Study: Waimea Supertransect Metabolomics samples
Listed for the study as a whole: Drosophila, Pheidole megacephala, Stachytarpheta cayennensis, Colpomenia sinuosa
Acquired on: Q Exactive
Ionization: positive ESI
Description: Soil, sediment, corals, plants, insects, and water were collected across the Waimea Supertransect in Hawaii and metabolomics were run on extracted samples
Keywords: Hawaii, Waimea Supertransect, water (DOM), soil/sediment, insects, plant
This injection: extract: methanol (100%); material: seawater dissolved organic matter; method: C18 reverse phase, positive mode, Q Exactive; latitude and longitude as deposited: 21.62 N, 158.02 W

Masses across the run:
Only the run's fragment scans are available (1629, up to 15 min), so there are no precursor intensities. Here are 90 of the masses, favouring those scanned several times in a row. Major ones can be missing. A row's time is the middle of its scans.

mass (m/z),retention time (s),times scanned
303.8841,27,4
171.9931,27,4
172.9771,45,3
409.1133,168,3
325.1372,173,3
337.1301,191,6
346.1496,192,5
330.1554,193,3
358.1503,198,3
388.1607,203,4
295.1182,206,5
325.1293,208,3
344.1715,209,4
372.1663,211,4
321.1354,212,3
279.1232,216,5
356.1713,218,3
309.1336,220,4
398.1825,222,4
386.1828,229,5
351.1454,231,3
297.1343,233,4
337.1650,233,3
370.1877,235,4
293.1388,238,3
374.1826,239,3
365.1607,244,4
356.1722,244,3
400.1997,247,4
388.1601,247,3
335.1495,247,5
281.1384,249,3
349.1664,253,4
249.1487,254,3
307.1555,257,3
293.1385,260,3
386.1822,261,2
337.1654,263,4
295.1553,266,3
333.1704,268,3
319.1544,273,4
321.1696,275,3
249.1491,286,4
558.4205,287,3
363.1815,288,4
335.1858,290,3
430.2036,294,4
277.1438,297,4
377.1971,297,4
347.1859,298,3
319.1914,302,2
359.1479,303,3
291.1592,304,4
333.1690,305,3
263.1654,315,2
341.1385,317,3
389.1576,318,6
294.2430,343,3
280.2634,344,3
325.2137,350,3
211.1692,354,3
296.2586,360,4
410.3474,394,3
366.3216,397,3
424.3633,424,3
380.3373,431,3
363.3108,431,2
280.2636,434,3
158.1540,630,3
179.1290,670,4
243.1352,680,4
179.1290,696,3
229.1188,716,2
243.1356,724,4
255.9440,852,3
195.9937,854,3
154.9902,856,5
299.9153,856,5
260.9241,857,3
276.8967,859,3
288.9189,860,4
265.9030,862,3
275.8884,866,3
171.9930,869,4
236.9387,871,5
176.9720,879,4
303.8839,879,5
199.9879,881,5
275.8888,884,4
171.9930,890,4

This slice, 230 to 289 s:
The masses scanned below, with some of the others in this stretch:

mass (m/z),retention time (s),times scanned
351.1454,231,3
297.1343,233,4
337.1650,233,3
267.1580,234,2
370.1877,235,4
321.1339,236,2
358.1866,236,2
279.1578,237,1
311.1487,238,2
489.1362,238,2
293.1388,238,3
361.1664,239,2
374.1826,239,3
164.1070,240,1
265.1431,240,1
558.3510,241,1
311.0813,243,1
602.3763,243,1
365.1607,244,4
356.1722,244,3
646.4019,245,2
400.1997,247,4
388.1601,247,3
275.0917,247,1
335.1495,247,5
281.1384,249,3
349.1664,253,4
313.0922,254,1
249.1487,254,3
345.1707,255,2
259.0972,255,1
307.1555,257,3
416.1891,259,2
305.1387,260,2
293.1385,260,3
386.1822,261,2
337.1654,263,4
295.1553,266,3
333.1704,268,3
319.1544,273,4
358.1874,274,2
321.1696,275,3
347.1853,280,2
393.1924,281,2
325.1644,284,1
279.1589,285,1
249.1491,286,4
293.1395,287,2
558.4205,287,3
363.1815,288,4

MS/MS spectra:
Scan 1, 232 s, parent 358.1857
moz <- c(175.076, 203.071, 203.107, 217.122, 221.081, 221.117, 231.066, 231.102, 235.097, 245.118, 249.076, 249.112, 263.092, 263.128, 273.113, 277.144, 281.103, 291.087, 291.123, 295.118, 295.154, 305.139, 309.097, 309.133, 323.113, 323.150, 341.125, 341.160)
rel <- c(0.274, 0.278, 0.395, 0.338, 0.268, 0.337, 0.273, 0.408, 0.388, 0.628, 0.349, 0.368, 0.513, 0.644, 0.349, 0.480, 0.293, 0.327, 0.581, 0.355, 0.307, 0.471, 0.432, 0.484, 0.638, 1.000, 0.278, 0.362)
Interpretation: Likely formula C17H24O7 ([M+NH4]+, ion C17H28NO7+). Class: Prenol lipids.
Peaks: m/z 175.076 C11H11O2+ | m/z 217.122 C14H17O2+ | m/z 221.117 C13H17O3+ loss of C4H11NO4 | m/z 231.102 C14H15O3+ | m/z 245.118 C15H17O3+ | m/z 249.112 C14H17O4+ | m/z 263.092 C14H15O5+ | m/z 263.128 C15H19O4+ | m/z 273.113 C16H17O4+ | m/z 277.144 C16H21O4+ | m/z 281.103 C14H17O6+ | m/z 291.123 C16H19O5+ | m/z 295.118 C15H19O6+ | m/z 295.154 C16H23O5+ loss of CH5NO2 | m/z 305.139 C17H21O5+ loss of 2 H2O + NH3 | m/z 309.133 C16H21O6+ | m/z 323.150 C17H23O6+ loss of H2O + NH3 | m/z 341.160 C17H25O7+ loss of NH3

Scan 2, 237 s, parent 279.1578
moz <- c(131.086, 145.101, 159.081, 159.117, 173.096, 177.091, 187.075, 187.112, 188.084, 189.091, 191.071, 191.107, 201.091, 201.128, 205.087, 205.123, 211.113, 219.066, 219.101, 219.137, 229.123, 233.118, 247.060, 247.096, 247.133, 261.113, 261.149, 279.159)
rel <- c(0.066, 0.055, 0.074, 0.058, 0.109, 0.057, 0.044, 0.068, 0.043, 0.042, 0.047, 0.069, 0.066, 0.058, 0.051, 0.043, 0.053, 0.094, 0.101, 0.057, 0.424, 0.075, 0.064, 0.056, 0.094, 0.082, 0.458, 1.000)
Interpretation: Composition C16H23O4+; not identified further.
Peaks: m/z 131.086 C10H11+ loss of C6H12O4 | m/z 145.101 C11H13+ loss of C5H10O4 | m/z 159.081 C11H11O+ loss of C5H12O3 | m/z 159.117 C12H15+ loss of C4H8O4 | m/z 173.096 C12H13O+ loss of C4H10O3 | m/z 177.091 C11H13O2+ loss of C5H10O2 | m/z 187.112 C13H15O+ loss of C3H8O3 | m/z 189.091 C12H13O2+ loss of C4H10O2 | m/z 191.071 C11H11O3+ loss of C5H12O | m/z 191.107 C12H15O2+ loss of C4H8O2 | m/z 201.091 C13H13O2+ | m/z 201.128 C14H17O+ loss of C2H6O3 | m/z 205.087 C12H13O3+ loss of C4H10O | m/z 205.123 C13H17O2+ loss of C3H6O2 | m/z 211.113 C15H15O+ | m/z 219.101 C13H15O3+ loss of C3H8O | m/z 229.123 C15H17O2+ | m/z 233.118 C14H17O3+ loss of C2H6O | m/z 247.133 C15H19O3+ loss of CH4O | m/z 261.149 C16H21O3+ loss of H2O | m/z 279.159 C16H23O4+ precursor

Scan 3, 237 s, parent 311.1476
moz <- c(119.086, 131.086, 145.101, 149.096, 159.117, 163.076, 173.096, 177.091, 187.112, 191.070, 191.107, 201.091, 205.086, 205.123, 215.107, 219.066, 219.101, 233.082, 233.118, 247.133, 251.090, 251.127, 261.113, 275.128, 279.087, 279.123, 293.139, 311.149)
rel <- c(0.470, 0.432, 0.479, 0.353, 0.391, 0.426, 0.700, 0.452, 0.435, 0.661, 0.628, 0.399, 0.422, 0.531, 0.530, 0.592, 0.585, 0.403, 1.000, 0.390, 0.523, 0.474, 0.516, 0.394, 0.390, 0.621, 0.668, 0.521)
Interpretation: Likely formula C16H22O6 ([M+H]+, ion C16H23O6+).
Peaks: m/z 119.086 C9H11+ loss of C7H12O6 | m/z 131.086 C10H11+ loss of C6H12O6 | m/z 145.101 C11H13+ loss of C5H10O6 | m/z 149.096 C10H13O+ loss of C6H10O5 | m/z 159.117 C12H15+ loss of C4H8O6 | m/z 163.076 C10H11O2+ loss of C6H12O4 | m/z 173.096 C12H13O+ loss of C4H10O5 | m/z 177.091 C11H13O2+ loss of C5H10O4 | m/z 187.112 C13H15O+ loss of C3H8O5 | m/z 191.070 C11H11O3+ loss of C5H12O3 | m/z 191.107 C12H15O2+ loss of C4H8O4 | m/z 201.091 C13H13O2+ | m/z 205.086 C12H13O3+ loss of C4H10O3 | m/z 205.123 C13H17O2+ loss of C3H6O4 | m/z 215.107 C14H15O2+ | m/z 233.082 C13H13O4+ | m/z 233.118 C14H17O3+ loss of C2H6O3 | m/z 247.133 C15H19O3+ loss of CH2O2 + H2O | m/z 261.113 C15H17O4+ | m/z 275.128 C16H19O4+ loss of 2 H2O | m/z 279.123 C15H19O5+ loss of CH4O | m/z 293.139 C16H21O5+ loss of H2O | m/z 311.149 C16H23O6+ precursor

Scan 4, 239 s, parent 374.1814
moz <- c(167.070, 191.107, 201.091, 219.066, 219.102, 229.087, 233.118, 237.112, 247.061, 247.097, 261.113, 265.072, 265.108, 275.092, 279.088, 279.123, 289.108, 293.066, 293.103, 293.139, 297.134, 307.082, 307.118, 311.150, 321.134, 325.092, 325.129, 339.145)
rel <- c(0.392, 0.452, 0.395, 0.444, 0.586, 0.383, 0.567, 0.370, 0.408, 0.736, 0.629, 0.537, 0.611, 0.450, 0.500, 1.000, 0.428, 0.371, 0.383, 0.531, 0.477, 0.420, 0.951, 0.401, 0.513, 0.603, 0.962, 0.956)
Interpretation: Likely formula C17H24O8 ([M+NH4]+, ion C17H28NO8+).
Peaks: m/z 167.070 C9H11O3+ | m/z 191.107 C12H15O2+ loss of C5H13NO6 | m/z 201.091 C13H13O2+ | m/z 229.087 C14H13O3+ | m/z 233.118 C14H17O3+ | m/z 237.112 C13H17O4+ loss of C4H11NO4 | m/z 247.097 C14H15O4+ | m/z 261.113 C15H17O4+ | m/z 265.108 C14H17O5+ | m/z 275.092 C15H15O5+ | m/z 279.088 C14H15O6+ | m/z 279.123 C15H19O5+ | m/z 289.108 C16H17O5+ | m/z 293.103 C15H17O6+ | m/z 293.139 C16H21O5+ | m/z 297.134 C15H21O6+ loss of C2H7NO2 | m/z 307.118 C16H19O6+ | m/z 311.150 C16H23O6+ loss of CH5NO2 | m/z 321.134 C17H21O6+ loss of 2 H2O + NH3 | m/z 325.129 C16H21O7+ | m/z 339.145 C17H23O7+ loss of H2O + NH3

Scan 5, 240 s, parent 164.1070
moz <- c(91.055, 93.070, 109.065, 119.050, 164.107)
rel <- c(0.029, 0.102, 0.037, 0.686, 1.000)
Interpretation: Composition C10H14NO+; not identified further. Class: Benzene and substituted derivatives.
Peaks: m/z 91.055 C7H7+ loss of C3H7NO | m/z 93.070 C7H9+ loss of C3H5NO | m/z 109.065 C7H9O+ loss of C3H5N | m/z 119.050 C8H7O+ loss of C2H7N | m/z 164.107 C10H14NO+ precursor

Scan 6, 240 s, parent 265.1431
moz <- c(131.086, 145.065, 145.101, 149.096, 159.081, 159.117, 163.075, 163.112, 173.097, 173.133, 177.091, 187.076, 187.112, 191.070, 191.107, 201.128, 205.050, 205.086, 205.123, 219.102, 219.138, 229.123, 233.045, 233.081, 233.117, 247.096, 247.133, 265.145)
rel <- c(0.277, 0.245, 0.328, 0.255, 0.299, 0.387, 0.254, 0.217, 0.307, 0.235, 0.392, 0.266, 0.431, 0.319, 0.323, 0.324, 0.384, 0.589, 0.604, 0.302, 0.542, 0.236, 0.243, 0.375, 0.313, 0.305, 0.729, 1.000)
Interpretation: Composition C15H21O4+; not identified further.
Peaks: m/z 131.086 C10H11+ loss of C5H10O4 | m/z 145.065 C10H9O+ loss of C5H12O3 | m/z 145.101 C11H13+ loss of C4H8O4 | m/z 149.096 C10H13O+ loss of C5H8O3 | m/z 159.081 C11H11O+ loss of C4H10O3 | m/z 159.117 C12H15+ loss of C3H6O4 | m/z 163.075 C10H11O2+ loss of C5H10O2 | m/z 163.112 C11H15O+ loss of C4H6O3 | m/z 173.097 C12H13O+ loss of C3H8O3 | m/z 173.133 C13H17+ loss of C2H4O4 | m/z 177.091 C11H13O2+ loss of C4H8O2 | m/z 187.076 C12H11O2+ | m/z 187.112 C13H15O+ loss of C2H6O3 | m/z 191.070 C11H11O3+ loss of C4H10O | m/z 191.107 C12H15O2+ loss of C3H6O2 | m/z 201.128 C14H17O+ loss of CH2O2 + H2O | m/z 205.086 C12H13O3+ loss of C3H8O | m/z 205.123 C13H17O2+ loss of C2H4O2 | m/z 219.102 C13H15O3+ loss of C2H6O | m/z 219.138 C14H19O2+ loss of CH2O2 | m/z 229.123 C15H17O2+ loss of 2 H2O | m/z 233.117 C14H17O3+ loss of CH4O | m/z 247.133 C15H19O3+ loss of H2O | m/z 265.145 C15H21O4+ precursor

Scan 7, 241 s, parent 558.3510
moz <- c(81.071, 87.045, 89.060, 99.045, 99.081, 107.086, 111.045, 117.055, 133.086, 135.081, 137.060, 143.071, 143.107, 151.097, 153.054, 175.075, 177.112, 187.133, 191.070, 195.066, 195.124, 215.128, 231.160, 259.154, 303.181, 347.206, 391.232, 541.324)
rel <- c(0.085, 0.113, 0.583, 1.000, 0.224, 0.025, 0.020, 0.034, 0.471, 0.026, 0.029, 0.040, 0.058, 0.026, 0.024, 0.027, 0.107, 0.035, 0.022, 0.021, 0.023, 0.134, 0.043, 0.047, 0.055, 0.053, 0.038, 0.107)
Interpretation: Likely formula C25H48O12 ([M+NH4]+, ion C25H52NO12+).
Peaks: m/z 81.071 C6H9+ | m/z 87.045 C4H7O2+ | m/z 89.060 C4H9O2+ | m/z 99.045 C5H7O2+ | m/z 99.081 C6H11O+ | m/z 133.086 C6H13O3+ | m/z 143.071 C7H11O3+ | m/z 143.107 C8H15O2+ | m/z 177.112 C8H17O4+ | m/z 215.128 C11H19O4+ | m/z 231.160 C12H23O4+ | m/z 259.154 C13H23O5+ | m/z 303.181 C15H27O6+ | m/z 541.324 C25H49O12+ loss of NH3

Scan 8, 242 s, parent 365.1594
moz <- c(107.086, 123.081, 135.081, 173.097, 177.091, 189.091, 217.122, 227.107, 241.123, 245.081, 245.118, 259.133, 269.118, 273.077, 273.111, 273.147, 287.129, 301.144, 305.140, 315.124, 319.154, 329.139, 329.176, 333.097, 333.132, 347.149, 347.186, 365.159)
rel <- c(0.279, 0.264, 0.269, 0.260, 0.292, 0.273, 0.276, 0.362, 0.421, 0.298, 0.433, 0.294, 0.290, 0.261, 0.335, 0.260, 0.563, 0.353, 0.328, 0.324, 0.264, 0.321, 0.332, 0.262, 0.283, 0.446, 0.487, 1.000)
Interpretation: Composition C19H25O7+; not identified further.
Peaks: m/z 107.086 C8H11+ | m/z 123.081 C8H11O+ | m/z 135.081 C9H11O+ | m/z 173.097 C12H13O+ loss of C7H12O6 | m/z 177.091 C11H13O2+ loss of C8H12O5 | m/z 189.091 C12H13O2+ loss of C7H12O5 | m/z 217.122 C14H17O2+ loss of C5H8O5 | m/z 227.107 C15H15O2+ loss of C4H10O5 | m/z 241.123 C16H17O2+ loss of C3H8O5 | m/z 245.081 C14H13O4+ loss of C5H12O3 | m/z 245.118 C15H17O3+ loss of C4H8O4 | m/z 259.133 C16H19O3+ loss of C3H6O4 | m/z 269.118 C17H17O3+ | m/z 287.129 C17H19O4+ loss of C2H6O3 | m/z 301.144 C18H21O4+ loss of CH2O2 + H2O | m/z 305.140 C17H21O5+ loss of C2H4O2 | m/z 315.124 C18H19O5+ | m/z 319.154 C18H23O5+ loss of CH2O2 | m/z 329.139 C19H21O5+ loss of 2 H2O | m/z 347.149 C19H23O6+ loss of H2O | m/z 365.159 C19H25O7+ precursor

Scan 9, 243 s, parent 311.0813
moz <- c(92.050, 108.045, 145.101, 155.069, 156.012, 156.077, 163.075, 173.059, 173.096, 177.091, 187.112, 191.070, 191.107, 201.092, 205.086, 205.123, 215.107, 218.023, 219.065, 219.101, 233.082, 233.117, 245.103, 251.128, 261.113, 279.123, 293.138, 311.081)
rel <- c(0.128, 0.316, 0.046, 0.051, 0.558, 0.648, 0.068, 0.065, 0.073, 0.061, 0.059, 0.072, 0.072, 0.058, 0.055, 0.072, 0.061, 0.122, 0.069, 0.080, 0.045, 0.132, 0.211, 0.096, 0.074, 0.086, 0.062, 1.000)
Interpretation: Tentative: Sulfadimethoxine (C12H14N4O4S, [M+H]+), COc1cc(NS(=O)(=O)c2ccc(N)cc2)nc(OC)n1, or a close isomer. Ambiguous: Sulfadoxine (COc1ncnc(NS(=O)(=O)c2ccc(N)cc2)c1OC) fits too. (Benzenoids / Benzene and substituted derivatives).
Peaks: m/z 92.050 C6H6N+ | m/z 108.045 C6H6NO+ | m/z 156.012 C6H6NO2S+ loss of C6H9N3O2 | m/z 156.077 C6H10N3O2+ loss of C6H5NO2S | m/z 173.059 C9H7N3O+• | m/z 218.023 C6H8N3O4S+ loss of C6H7N | m/z 245.103 C12H13N4O2+ loss of H2O2S | m/z 311.081 C12H15N4O4S+ precursor

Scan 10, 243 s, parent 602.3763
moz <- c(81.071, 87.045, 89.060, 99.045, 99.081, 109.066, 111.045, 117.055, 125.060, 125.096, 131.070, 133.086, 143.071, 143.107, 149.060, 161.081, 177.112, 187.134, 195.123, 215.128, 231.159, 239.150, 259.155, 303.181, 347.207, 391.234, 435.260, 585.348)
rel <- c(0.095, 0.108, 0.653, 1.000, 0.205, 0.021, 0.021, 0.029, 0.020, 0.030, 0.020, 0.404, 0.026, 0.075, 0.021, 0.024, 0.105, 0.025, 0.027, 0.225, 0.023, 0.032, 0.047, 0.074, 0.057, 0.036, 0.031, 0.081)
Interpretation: Likely formula C27H52O13 ([M+NH4]+, ion C27H56NO13+).
Peaks: m/z 81.071 C6H9+ | m/z 87.045 C4H7O2+ | m/z 89.060 C4H9O2+ | m/z 99.045 C5H7O2+ | m/z 99.081 C6H11O+ | m/z 133.086 C6H13O3+ | m/z 143.107 C8H15O2+ | m/z 177.112 C8H17O4+ | m/z 215.128 C11H19O4+ | m/z 259.155 C13H23O5+ | m/z 303.181 C15H27O6+ | m/z 585.348 C27H53O13+ loss of NH3

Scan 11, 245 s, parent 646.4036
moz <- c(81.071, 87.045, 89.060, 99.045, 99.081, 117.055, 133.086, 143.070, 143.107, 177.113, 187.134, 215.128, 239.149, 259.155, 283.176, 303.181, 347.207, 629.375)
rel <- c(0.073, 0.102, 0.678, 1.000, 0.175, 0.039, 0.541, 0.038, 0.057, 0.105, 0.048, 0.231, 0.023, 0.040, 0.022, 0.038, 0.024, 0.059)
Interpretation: Likely formula C29H56O14 ([M+NH4]+, ion C29H60NO14+). Class: Carboxylic acids and derivatives.
Structure candidates for C29H56O14 [M+NH4]+, most likely first: 0.21 C#CCOCCOCCOCCOCCOCCOCCOCCOCCOCCOCCOCCOCCOCCO | 0.79 not listed
Peaks: m/z 81.071 C6H9+ | m/z 87.045 C4H7O2+ | m/z 89.060 C4H9O2+ | m/z 99.045 C5H7O2+ | m/z 99.081 C6H11O+ | m/z 133.086 C6H13O3+ | m/z 143.107 C8H15O2+ | m/z 177.113 C8H17O4+ | m/z 187.134 C10H19O3+ | m/z 215.128 C11H19O4+ | m/z 629.375 C29H57O14+ loss of NH3

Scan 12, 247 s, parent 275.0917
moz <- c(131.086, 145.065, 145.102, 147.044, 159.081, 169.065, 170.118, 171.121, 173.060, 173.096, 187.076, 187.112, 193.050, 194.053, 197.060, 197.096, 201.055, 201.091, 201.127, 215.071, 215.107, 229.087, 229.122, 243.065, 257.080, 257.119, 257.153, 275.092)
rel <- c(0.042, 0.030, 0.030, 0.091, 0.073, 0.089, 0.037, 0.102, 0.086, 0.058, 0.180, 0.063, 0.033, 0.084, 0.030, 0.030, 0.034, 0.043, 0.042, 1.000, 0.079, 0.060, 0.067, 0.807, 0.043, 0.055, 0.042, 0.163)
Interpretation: Composition C15H15O5+; not identified further.
Peaks: m/z 131.086 C10H11+ loss of C5H4O5 | m/z 147.044 C9H7O2+ loss of C6H8O3 | m/z 159.081 C11H11O+ loss of C4H4O4 | m/z 169.065 C12H9O+ loss of C3H6O4 | m/z 173.060 C11H9O2+ loss of C4H6O3 | m/z 173.096 C12H13O+ loss of C3H2O4 | m/z 187.076 C12H11O2+ loss of C3H4O3 | m/z 187.112 C13H15O+ loss of C2O4 | m/z 215.071 C13H11O3+ loss of C2H4O2 | m/z 229.087 C14H13O3+ loss of CH2O2 | m/z 243.065 C14H11O4+ loss of CH4O | m/z 275.092 C15H15O5+ precursor

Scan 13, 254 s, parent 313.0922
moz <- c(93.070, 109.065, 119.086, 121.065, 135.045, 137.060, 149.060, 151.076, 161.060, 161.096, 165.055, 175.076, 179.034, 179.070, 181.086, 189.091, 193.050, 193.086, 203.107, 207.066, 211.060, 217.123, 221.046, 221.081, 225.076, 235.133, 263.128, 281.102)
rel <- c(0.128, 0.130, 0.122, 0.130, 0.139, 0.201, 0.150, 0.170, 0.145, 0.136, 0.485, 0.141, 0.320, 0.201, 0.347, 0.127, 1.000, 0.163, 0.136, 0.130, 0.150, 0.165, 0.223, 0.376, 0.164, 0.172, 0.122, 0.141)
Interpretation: Likely formula C14H16O8 ([M+H]+, ion C14H17O8+).
Peaks: m/z 93.070 C7H9+ | m/z 109.065 C7H9O+ | m/z 119.086 C9H11+ loss of C5H6O8 | m/z 121.065 C8H9O+ loss of C6H8O7 | m/z 135.045 C8H7O2+ loss of C6H10O6 | m/z 137.060 C8H9O2+ loss of C6H8O6 | m/z 149.060 C9H9O2+ loss of C5H8O6 | m/z 151.076 C9H11O2+ loss of C5H6O6 | m/z 161.060 C10H9O2+ loss of C4H8O6 | m/z 161.096 C11H13O+ loss of C3H4O7 | m/z 165.055 C9H9O3+ loss of C5H8O5 | m/z 175.076 C11H11O2+ loss of C3H6O6 | m/z 179.034 C9H7O4+ loss of C5H10O4 | m/z 179.070 C10H11O3+ loss of C4H6O5 | m/z 181.086 C10H13O3+ loss of C4H4O5 | m/z 189.091 C12H13O2+ loss of C2H4O6 | m/z 193.050 C10H9O4+ loss of C4H8O4 | m/z 193.086 C11H13O3+ loss of C3H4O5 | m/z 207.066 C11H11O4+ loss of C3H6O4 | m/z 211.060 C10H11O5+ loss of C4H6O3 | m/z 221.046 C11H9O5+ loss of C3H8O3 | m/z 221.081 C12H13O4+ loss of C2H4O4 | m/z 225.076 C11H13O5+ loss of C3H4O3

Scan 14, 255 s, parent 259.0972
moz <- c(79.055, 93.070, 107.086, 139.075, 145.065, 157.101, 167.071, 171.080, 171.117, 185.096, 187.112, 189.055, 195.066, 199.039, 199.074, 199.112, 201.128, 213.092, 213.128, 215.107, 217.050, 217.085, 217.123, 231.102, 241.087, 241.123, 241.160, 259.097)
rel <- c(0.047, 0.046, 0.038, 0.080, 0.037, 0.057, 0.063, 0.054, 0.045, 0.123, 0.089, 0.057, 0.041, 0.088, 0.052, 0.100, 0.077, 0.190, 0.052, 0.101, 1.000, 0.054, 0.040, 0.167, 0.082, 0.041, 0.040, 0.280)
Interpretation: Composition C15H15O4+; not identified further.
Peaks: m/z 79.055 C6H7+ loss of C9H8O4 | m/z 93.070 C7H9+ loss of C8H6O4 | m/z 139.075 C8H11O2+ loss of C7H4O2 | m/z 157.101 C12H13+ loss of C3H2O4 | m/z 167.071 C9H11O3+ loss of C6H4O | m/z 171.080 C12H11O+ loss of C3H4O3 | m/z 171.117 C13H15+ loss of C2O4 | m/z 185.096 C13H13O+ loss of C2H2O3 | m/z 187.112 C13H15O+ loss of C2O3 | m/z 189.055 C11H9O3+ loss of C4H6O | m/z 195.066 C10H11O4+ loss of C5H4 | m/z 199.039 C12H7O3+ loss of C3H8O | m/z 213.092 C14H13O2+ loss of CH2O2 | m/z 215.107 C14H15O2+ loss of CO2 | m/z 217.050 C12H9O4+ loss of C3H6 | m/z 231.102 C14H15O3+ loss of CO | m/z 241.087 C15H13O3+ loss of H2O | m/z 259.097 C15H15O4+ precursor

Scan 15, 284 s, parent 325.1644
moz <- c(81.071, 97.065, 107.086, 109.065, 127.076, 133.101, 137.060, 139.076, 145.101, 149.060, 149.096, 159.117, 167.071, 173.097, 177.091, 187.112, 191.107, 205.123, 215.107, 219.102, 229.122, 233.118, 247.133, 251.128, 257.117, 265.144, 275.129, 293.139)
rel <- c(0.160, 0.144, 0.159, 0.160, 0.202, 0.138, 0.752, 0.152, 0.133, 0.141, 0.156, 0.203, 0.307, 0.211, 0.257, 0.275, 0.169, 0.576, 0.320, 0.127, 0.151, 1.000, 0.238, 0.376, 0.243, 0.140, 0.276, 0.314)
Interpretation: Likely formula C17H24O6 ([M+H]+, ion C17H25O6+).
Peaks: m/z 81.071 C6H9+ | m/z 97.065 C6H9O+ | m/z 107.086 C8H11+ | m/z 109.065 C7H9O+ | m/z 127.076 C7H11O2+ loss of C10H14O4 | m/z 133.101 C10H13+ loss of C7H12O6 | m/z 137.060 C8H9O2+ loss of C9H16O4 | m/z 139.076 C8H11O2+ loss of C9H14O4 | m/z 145.101 C11H13+ loss of C6H12O6 | m/z 149.060 C9H9O2+ loss of C8H16O4 | m/z 149.096 C10H13O+ loss of C7H12O5 | m/z 159.117 C12H15+ loss of C5H10O6 | m/z 167.071 C9H11O3+ loss of C8H14O3 | m/z 173.097 C12H13O+ loss of C5H12O5 | m/z 177.091 C11H13O2+ loss of C6H12O4 | m/z 187.112 C13H15O+ loss of C4H10O5 | m/z 191.107 C12H15O2+ loss of C5H10O4 | m/z 205.123 C13H17O2+ loss of C4H8O4 | m/z 215.107 C14H15O2+ | m/z 219.102 C13H15O3+ loss of C4H10O3 | m/z 229.122 C15H17O2+ | m/z 233.118 C14H17O3+ loss of C3H8O3 | m/z 247.133 C15H19O3+ loss of C2H6O3 | m/z 251.128 C14H19O4+ loss of C3H6O2 | m/z 257.117 C16H17O3+ | m/z 265.144 C15H21O4+ loss of C2H4O2 | m/z 275.129 C16H19O4+ | m/z 293.139 C16H21O5+ loss of CH4O

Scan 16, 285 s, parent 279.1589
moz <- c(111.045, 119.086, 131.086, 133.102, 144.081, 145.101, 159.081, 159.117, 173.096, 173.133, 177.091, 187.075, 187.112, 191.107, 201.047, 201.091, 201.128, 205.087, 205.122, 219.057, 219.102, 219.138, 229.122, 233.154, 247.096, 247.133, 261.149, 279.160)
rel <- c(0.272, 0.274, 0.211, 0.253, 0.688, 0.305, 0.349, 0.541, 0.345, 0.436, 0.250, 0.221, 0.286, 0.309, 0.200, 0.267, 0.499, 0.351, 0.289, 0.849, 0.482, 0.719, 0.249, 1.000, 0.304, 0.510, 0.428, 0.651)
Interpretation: Likely formula C16H22O4 ([M+H]+, ion C16H23O4+).
Peaks: m/z 111.045 C6H7O2+ loss of C10H16O2 | m/z 119.086 C9H11+ loss of C7H12O4 | m/z 131.086 C10H11+ loss of C6H12O4 | m/z 133.102 C10H13+ loss of C6H10O4 | m/z 145.101 C11H13+ loss of C5H10O4 | m/z 159.081 C11H11O+ loss of C5H12O3 | m/z 159.117 C12H15+ loss of C4H8O4 | m/z 173.096 C12H13O+ loss of C4H10O3 | m/z 173.133 C13H17+ loss of C3H6O4 | m/z 177.091 C11H13O2+ loss of C5H10O2 | m/z 187.112 C13H15O+ loss of C3H8O3 | m/z 191.107 C12H15O2+ loss of C4H8O2 | m/z 201.091 C13H13O2+ | m/z 201.128 C14H17O+ loss of C2H6O3 | m/z 205.087 C12H13O3+ loss of C4H10O | m/z 205.122 C13H17O2+ loss of C3H6O2 | m/z 219.102 C13H15O3+ loss of C3H8O | m/z 219.138 C14H19O2+ loss of C2H4O2 | m/z 229.122 C15H17O2+ | m/z 233.154 C15H21O2+ loss of CH2O2 | m/z 247.133 C15H19O3+ loss of CH4O | m/z 261.149 C16H21O3+ loss of H2O | m/z 279.160 C16H23O4+ precursor

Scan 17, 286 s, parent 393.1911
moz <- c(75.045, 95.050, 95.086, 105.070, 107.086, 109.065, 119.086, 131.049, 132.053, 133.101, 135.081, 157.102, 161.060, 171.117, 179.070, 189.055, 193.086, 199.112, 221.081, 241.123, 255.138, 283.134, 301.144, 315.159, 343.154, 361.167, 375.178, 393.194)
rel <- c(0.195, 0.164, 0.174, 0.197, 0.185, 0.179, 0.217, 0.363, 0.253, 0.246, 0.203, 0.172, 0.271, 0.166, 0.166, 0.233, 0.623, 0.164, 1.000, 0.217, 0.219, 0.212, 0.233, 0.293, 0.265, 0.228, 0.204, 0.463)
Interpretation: Best ion formula, uncertain: C21H29O7+. This scan alone may not settle the call.
Peaks: m/z 75.045 C3H7O2+ | m/z 95.050 C6H7O+ | m/z 95.086 C7H11+ | m/z 105.070 C8H9+ | m/z 107.086 C8H11+ | m/z 109.065 C7H9O+ | m/z 119.086 C9H11+ | m/z 131.049 C9H7O+ | m/z 133.101 C10H13+ | m/z 135.081 C9H11O+ | m/z 157.102 C12H13+ | m/z 161.060 C10H9O2+ | m/z 171.117 C13H15+ | m/z 179.070 C10H11O3+ | m/z 189.055 C11H9O3+ | m/z 193.086 C11H13O3+ | m/z 199.112 C14H15O+ loss of C7H14O6 | m/z 221.081 C12H13O4+ loss of C9H16O3 | m/z 241.123 C16H17O2+ loss of C5H12O5 | m/z 255.138 C17H19O2+ loss of C4H10O5 | m/z 283.134 C18H19O3+ | m/z 301.144 C18H21O4+ loss of C3H8O3 | m/z 315.159 C19H23O4+ loss of C2H6O3 | m/z 343.154 C20H23O5+ | m/z 361.167 C20H25O6+ loss of CH4O | m/z 393.194 C21H29O7+ precursor

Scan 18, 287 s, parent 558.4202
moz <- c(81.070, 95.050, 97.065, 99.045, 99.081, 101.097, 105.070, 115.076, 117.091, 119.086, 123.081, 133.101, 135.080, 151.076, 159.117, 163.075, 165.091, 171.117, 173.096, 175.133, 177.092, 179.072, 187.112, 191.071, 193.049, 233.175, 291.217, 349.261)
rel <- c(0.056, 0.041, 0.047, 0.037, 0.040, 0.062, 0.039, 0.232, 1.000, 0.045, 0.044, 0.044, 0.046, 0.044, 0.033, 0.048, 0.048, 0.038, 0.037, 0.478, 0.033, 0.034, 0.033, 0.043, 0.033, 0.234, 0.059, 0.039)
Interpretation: Tentatively PPG (9), CC(O)COC(C)COC(C)COC(C)COC(C)COC(C)COC(C)COC(C)COC(C)CO (C27H56O10, [M+NH4]+). Class: Organooxygen compounds.
Structure candidates for C27H56O10 [M+NH4]+, most likely first: 0.53 PPG (9), CC(O)COC(C)COC(C)COC(C)COC(C)COC(C)COC(C)COC(C)COC(C)CO | 0.47 not listed
Peaks: m/z 81.070 C6H9+ | m/z 95.050 C6H7O+ | m/z 97.065 C6H9O+ | m/z 99.081 C6H11O+ | m/z 101.097 C6H13O+ | m/z 115.076 C6H11O2+ | m/z 117.091 C6H13O2+ | m/z 119.086 C9H11+ | m/z 123.081 C8H11O+ | m/z 133.101 C10H13+ | m/z 135.080 C9H11O+ | m/z 151.076 C9H11O2+ | m/z 163.075 C10H11O2+ | m/z 165.091 C10H13O2+ | m/z 175.133 C9H19O3+ | m/z 191.071 C11H11O3+ | m/z 233.175 C12H25O4+ | m/z 291.217 C15H31O5+

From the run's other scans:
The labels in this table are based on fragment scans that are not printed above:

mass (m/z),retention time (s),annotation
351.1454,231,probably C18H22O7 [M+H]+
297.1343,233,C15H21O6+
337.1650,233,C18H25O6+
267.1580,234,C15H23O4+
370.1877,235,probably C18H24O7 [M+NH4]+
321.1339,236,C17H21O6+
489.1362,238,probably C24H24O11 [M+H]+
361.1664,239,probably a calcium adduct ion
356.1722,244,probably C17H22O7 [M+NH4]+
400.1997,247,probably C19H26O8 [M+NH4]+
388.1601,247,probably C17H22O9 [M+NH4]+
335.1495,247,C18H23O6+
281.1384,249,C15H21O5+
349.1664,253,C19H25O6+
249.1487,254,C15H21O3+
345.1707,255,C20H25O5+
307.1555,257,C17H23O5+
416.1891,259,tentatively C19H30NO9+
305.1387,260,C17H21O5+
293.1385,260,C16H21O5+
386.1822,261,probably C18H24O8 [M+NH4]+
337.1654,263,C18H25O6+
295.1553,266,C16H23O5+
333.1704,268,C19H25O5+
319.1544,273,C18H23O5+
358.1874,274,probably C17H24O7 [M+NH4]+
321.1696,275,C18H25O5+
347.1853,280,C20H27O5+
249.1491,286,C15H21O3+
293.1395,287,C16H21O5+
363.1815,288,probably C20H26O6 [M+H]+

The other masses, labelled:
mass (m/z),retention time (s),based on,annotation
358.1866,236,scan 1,probably C17H24O7 [M+NH4]+
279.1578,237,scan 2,C16H23O4+
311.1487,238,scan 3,probably C16H22O6 [M+H]+
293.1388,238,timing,probably [M+H-H2O]+ of the molecule that gives 311.1487 (C16H22O6)
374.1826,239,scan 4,probably C17H24O8 [M+NH4]+
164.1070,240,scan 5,C10H14NO+
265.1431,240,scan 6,C15H21O4+
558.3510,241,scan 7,probably C25H48O12 [M+NH4]+
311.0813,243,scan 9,"tentatively Sulfadimethoxine or an isomer, C12H14N4O4S [M+H]+, often an added standard"
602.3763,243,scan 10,probably C27H52O13 [M+NH4]+
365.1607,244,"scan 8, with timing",probably [M+H-H2O]+ of the molecule that gives 400.1997 (C19H26O8)
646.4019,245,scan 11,probably C29H56O14 [M+NH4]+
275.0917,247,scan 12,C15H15O5+
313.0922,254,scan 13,probably C14H16O8 [M+H]+
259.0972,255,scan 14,C15H15O4+
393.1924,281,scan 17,tentatively C21H29O7+
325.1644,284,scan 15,probably C17H24O6 [M+H]+
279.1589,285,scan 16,probably C16H22O4 [M+H]+
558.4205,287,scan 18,"tentatively PPG (9), C27H56O10 [M+NH4]+, usually a lab contaminant"

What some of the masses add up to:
- At 238 s, 2 masses probably come from one molecule, C16H22O6: 311.1487 [M+H]+ and 293.1388 [M+H-H2O]+.
- At 247 s, 2 masses probably come from one molecule, C19H26O8: 400.1997 [M+NH4]+ and 365.1607 [M+H-H2O]+.